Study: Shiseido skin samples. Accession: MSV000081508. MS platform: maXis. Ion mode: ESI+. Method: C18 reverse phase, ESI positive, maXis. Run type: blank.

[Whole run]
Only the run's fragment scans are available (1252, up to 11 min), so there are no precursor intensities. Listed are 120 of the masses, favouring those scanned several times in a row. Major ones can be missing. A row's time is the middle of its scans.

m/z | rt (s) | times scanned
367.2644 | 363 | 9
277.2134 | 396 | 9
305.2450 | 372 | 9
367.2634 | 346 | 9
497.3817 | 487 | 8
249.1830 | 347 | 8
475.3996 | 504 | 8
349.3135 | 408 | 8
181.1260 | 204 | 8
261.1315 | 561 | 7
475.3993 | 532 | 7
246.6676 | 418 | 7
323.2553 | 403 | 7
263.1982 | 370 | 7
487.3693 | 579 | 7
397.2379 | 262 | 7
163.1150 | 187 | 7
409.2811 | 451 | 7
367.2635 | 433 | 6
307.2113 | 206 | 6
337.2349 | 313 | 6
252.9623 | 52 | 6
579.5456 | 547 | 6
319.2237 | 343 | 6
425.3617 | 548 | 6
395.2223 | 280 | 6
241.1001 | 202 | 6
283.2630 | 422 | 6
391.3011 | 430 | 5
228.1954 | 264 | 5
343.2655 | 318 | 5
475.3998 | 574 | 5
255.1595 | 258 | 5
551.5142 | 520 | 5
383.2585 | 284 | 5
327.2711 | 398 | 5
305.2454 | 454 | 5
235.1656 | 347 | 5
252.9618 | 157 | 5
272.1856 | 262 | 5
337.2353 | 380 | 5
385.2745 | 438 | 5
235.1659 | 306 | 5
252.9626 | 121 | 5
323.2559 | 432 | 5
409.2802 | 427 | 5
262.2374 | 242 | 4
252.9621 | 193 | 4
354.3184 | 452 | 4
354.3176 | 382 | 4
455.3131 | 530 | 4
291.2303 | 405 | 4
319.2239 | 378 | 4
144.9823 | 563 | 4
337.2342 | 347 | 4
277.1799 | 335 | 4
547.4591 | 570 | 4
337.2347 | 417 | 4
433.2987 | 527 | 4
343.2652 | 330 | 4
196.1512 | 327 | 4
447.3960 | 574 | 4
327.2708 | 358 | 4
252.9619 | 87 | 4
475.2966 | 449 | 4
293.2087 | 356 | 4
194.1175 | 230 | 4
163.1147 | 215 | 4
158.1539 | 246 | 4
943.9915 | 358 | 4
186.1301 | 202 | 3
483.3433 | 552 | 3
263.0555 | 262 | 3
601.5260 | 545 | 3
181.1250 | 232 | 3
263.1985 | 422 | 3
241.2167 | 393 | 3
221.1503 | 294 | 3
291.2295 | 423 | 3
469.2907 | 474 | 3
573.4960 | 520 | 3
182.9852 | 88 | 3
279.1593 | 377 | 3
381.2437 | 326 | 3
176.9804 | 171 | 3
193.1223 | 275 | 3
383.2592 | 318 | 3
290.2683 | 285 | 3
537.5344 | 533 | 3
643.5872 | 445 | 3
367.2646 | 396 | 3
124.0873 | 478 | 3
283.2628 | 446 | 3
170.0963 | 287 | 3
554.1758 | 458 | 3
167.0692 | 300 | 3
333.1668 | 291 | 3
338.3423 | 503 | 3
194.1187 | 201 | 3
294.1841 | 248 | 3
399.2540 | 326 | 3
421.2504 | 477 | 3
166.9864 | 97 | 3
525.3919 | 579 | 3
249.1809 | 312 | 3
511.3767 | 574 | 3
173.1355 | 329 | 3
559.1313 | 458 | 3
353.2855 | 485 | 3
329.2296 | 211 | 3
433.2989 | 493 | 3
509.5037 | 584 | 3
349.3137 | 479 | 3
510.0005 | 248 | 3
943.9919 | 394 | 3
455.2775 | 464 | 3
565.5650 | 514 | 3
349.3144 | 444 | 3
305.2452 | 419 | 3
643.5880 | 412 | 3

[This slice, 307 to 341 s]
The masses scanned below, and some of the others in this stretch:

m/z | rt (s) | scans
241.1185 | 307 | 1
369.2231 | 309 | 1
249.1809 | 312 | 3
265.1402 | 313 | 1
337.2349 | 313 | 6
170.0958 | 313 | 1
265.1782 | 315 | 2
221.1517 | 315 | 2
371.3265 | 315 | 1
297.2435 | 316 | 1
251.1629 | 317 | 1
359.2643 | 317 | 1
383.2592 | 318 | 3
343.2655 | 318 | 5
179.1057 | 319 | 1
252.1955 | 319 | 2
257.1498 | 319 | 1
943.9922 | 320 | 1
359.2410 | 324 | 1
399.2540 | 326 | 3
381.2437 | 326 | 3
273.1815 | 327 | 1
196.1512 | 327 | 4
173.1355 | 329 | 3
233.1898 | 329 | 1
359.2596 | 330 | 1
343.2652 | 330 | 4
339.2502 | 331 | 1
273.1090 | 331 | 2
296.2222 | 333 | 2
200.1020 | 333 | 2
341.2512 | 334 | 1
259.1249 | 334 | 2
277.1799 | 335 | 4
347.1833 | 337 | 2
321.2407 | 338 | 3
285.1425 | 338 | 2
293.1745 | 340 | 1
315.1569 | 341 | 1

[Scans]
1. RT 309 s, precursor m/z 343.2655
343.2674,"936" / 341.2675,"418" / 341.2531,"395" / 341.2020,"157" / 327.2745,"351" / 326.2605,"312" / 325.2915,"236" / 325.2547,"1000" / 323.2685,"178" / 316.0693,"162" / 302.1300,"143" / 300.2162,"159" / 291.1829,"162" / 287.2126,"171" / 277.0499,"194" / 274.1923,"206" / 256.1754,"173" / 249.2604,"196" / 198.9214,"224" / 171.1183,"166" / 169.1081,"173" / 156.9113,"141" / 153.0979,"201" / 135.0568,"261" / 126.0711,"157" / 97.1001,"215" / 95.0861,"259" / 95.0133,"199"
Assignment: Losses from the precursor: H2O to 325.2547. Low-mass fragments fit 97.1001 C7H13+, 95.0861 C7H11+.

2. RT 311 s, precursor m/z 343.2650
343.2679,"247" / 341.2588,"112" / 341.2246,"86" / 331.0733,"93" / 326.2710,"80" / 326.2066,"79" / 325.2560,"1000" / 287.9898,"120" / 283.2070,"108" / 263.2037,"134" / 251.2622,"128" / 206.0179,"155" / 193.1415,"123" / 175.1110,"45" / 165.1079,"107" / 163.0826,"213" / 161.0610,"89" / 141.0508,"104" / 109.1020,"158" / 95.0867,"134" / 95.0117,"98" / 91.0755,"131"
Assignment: Formula candidates: C23H35O2+ 0.90. Losses from the precursor: H2O to 325.2560. Low-mass fragments fit 109.1020 C8H13+, 95.0867 C7H11+, 91.0755 C4H11O2+.

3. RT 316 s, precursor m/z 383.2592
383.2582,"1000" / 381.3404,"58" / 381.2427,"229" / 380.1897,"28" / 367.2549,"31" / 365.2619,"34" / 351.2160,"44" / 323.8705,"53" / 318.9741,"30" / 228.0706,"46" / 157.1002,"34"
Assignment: Formula candidates: C25H35O3+ 0.09.

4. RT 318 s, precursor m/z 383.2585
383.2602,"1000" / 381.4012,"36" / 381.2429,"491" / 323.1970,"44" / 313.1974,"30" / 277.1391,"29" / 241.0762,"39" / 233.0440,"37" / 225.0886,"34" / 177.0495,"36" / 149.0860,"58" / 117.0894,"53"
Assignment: Formula candidates: C25H35O3+ 0.61.

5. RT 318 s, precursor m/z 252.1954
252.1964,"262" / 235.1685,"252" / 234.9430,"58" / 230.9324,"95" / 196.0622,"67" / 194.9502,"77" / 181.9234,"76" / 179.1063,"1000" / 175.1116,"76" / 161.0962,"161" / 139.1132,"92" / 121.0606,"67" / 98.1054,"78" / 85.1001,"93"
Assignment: Composition C15H26NO2+; not identified further. Confidence 0.95.

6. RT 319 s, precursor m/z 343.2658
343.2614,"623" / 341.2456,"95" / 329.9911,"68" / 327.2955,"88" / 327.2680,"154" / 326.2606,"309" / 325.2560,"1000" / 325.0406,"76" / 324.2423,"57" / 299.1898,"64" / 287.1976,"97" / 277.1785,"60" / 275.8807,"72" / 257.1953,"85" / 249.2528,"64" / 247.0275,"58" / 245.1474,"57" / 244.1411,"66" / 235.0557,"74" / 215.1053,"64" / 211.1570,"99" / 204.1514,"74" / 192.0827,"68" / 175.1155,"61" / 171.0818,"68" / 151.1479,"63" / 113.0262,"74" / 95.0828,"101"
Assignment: Formula candidates: C23H35O2+ 0.85; C20H39O2S+ 0.14. Losses from the precursor: H2O to 325.2560.

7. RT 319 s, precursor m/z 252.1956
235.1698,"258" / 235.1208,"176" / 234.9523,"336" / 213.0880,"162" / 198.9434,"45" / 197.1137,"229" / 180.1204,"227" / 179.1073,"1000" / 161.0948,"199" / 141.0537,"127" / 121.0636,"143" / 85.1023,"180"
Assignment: Composition C15H26NO2+; not identified further. Confidence 0.90.

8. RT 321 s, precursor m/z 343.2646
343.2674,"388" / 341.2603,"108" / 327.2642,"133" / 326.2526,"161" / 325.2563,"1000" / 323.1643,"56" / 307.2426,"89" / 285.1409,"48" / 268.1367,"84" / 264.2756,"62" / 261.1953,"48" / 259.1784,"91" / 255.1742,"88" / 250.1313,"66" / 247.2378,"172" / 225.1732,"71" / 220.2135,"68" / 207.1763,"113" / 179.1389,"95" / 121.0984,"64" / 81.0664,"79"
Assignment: Tentative composition C23H35O2+. Confidence 0.58.

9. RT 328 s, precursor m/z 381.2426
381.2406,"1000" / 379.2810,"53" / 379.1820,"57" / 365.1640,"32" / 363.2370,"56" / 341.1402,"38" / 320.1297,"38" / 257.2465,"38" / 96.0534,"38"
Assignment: Tentative composition C23H34NaO3+. Another ion of the same compound would help confirm this.

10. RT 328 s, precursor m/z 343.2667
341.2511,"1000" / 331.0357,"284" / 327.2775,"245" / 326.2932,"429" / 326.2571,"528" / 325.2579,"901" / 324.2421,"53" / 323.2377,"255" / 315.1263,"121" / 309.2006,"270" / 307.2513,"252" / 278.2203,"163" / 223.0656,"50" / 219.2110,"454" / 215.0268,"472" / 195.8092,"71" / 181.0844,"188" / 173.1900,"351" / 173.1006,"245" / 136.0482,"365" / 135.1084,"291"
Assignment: Losses from the precursor: H2O to 325.2579. Low-mass fragments fit 173.1900 C11H25O+.

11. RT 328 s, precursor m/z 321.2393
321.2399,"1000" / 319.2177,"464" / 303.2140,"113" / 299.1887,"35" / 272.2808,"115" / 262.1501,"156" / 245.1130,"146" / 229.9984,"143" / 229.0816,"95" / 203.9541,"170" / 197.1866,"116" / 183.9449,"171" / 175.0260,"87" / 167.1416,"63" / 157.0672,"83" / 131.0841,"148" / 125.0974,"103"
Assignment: Tentative composition C18H34NaO3+. Another ion of the same compound would help confirm this.

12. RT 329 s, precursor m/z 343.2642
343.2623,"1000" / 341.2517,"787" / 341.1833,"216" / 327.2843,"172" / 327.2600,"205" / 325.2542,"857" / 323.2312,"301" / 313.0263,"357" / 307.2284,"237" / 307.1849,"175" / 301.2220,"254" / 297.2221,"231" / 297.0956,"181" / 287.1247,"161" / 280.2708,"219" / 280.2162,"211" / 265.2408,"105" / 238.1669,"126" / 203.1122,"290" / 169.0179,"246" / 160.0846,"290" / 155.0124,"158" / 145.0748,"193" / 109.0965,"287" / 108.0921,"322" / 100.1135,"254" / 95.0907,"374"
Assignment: Losses from the precursor: H2O to 325.2542, C2H6O to 297.2221. Low-mass fragments fit 100.1135 C6H14N+.

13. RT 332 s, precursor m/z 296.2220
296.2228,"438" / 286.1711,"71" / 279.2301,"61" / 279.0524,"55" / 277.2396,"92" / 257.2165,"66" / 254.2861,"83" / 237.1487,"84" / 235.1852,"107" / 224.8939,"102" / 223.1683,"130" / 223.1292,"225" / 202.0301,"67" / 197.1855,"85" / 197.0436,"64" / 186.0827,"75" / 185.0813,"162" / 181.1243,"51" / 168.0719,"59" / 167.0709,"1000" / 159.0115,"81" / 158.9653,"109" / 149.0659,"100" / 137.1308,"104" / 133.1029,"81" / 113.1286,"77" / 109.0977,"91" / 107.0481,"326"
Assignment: Tentative composition C17H30NO3+. Confidence 0.78.

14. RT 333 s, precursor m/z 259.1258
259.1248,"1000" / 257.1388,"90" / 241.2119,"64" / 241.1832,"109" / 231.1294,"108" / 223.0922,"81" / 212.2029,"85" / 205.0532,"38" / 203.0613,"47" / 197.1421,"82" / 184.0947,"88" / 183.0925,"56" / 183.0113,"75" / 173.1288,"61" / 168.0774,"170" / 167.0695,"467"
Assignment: Losses from the precursor: CO to 231.1294, C4H8 to 203.0613, C2H5NO2 to 184.0947.

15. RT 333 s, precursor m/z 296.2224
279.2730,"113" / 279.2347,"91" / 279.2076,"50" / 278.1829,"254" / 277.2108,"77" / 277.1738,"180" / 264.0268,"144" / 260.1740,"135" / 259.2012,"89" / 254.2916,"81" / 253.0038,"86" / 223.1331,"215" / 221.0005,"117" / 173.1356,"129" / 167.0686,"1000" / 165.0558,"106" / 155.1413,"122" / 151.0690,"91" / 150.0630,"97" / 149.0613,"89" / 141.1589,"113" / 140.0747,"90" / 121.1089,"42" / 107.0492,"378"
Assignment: Tentative composition C17H30NO3+. Confidence 0.68.

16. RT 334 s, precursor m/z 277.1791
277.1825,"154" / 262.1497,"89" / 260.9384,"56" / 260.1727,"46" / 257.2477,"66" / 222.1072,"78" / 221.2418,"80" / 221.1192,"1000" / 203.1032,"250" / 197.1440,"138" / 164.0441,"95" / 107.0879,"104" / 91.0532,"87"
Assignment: Tentative composition C17H25O3+. This scan alone may not settle the call. Confidence 0.79.

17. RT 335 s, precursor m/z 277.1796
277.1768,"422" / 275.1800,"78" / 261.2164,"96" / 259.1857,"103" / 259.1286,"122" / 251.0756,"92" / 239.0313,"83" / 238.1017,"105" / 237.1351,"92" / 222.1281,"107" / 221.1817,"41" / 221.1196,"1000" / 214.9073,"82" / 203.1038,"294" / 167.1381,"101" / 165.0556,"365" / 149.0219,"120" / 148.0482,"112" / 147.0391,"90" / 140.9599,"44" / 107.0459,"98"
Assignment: Tentative composition C17H25O3+. This scan alone may not settle the call. Confidence 0.79.

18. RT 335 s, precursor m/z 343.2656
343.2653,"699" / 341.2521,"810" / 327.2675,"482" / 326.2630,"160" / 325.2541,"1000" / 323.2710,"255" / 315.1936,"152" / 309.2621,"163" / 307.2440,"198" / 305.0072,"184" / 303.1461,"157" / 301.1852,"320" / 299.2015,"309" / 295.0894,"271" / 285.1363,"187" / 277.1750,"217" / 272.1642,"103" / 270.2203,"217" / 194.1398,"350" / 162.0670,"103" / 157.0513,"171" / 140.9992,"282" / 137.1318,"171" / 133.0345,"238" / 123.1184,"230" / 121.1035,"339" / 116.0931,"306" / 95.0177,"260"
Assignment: Losses from the precursor: H2O to 325.2541, 2 H2O to 307.2440. Low-mass fragments fit 123.1184 C9H15+.

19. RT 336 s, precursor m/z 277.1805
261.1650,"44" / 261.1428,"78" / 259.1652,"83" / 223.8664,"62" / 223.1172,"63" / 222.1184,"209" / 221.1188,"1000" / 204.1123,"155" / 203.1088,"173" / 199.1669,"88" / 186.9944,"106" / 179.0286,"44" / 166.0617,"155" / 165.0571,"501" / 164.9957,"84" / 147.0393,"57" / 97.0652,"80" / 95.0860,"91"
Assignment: Likely formula C17H24O3 ([M+H]+, ion C17H25O3+). Confidence 0.72.

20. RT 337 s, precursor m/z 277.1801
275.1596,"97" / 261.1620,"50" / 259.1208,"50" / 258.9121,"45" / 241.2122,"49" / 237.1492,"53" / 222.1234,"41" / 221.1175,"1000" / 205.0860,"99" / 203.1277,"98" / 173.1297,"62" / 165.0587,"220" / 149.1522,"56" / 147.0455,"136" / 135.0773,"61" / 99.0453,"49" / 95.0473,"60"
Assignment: Likely formula C17H24O3 ([M+H]+, ion C17H25O3+). Confidence 0.72.

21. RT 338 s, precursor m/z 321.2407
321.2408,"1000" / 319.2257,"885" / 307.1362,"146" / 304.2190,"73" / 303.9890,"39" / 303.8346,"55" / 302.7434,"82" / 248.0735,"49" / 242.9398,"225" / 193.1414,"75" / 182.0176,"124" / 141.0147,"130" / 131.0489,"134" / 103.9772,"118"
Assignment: Tentative composition C18H34NaO3+. Another ion of the same compound would help confirm this.

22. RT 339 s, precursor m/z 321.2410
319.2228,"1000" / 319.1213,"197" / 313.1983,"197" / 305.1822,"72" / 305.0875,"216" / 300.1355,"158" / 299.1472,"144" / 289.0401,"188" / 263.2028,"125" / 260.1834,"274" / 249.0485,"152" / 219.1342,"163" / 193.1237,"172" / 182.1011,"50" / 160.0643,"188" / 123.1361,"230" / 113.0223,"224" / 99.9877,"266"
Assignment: Tentative composition C18H34NaO3+. Another ion of the same compound would help confirm this.

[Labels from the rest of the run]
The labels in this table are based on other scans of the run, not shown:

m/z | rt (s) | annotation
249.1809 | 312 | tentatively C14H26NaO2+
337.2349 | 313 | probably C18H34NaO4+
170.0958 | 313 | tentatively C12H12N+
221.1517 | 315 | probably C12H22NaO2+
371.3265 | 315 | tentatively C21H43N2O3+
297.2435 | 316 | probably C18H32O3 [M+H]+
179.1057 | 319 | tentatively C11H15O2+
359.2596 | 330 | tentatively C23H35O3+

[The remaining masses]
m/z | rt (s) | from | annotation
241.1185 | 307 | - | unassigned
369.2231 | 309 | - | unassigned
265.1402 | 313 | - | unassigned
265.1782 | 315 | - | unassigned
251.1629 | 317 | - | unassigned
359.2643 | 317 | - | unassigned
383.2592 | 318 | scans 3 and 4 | unassigned
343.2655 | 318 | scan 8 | tentatively C23H35O2+
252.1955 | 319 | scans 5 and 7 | C15H26NO2+
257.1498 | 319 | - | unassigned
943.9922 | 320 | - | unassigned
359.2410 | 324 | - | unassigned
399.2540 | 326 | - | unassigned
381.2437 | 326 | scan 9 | tentatively C23H34NaO3+
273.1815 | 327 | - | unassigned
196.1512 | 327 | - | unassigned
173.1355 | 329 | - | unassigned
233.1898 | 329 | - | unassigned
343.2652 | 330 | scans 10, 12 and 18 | unassigned
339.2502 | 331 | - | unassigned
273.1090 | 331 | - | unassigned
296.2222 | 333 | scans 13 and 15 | tentatively C17H30NO3+
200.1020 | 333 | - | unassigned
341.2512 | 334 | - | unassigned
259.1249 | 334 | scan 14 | unassigned
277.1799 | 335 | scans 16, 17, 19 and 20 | probably C17H24O3 [M+H]+
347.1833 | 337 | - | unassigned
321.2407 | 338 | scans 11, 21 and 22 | tentatively C18H34NaO3+
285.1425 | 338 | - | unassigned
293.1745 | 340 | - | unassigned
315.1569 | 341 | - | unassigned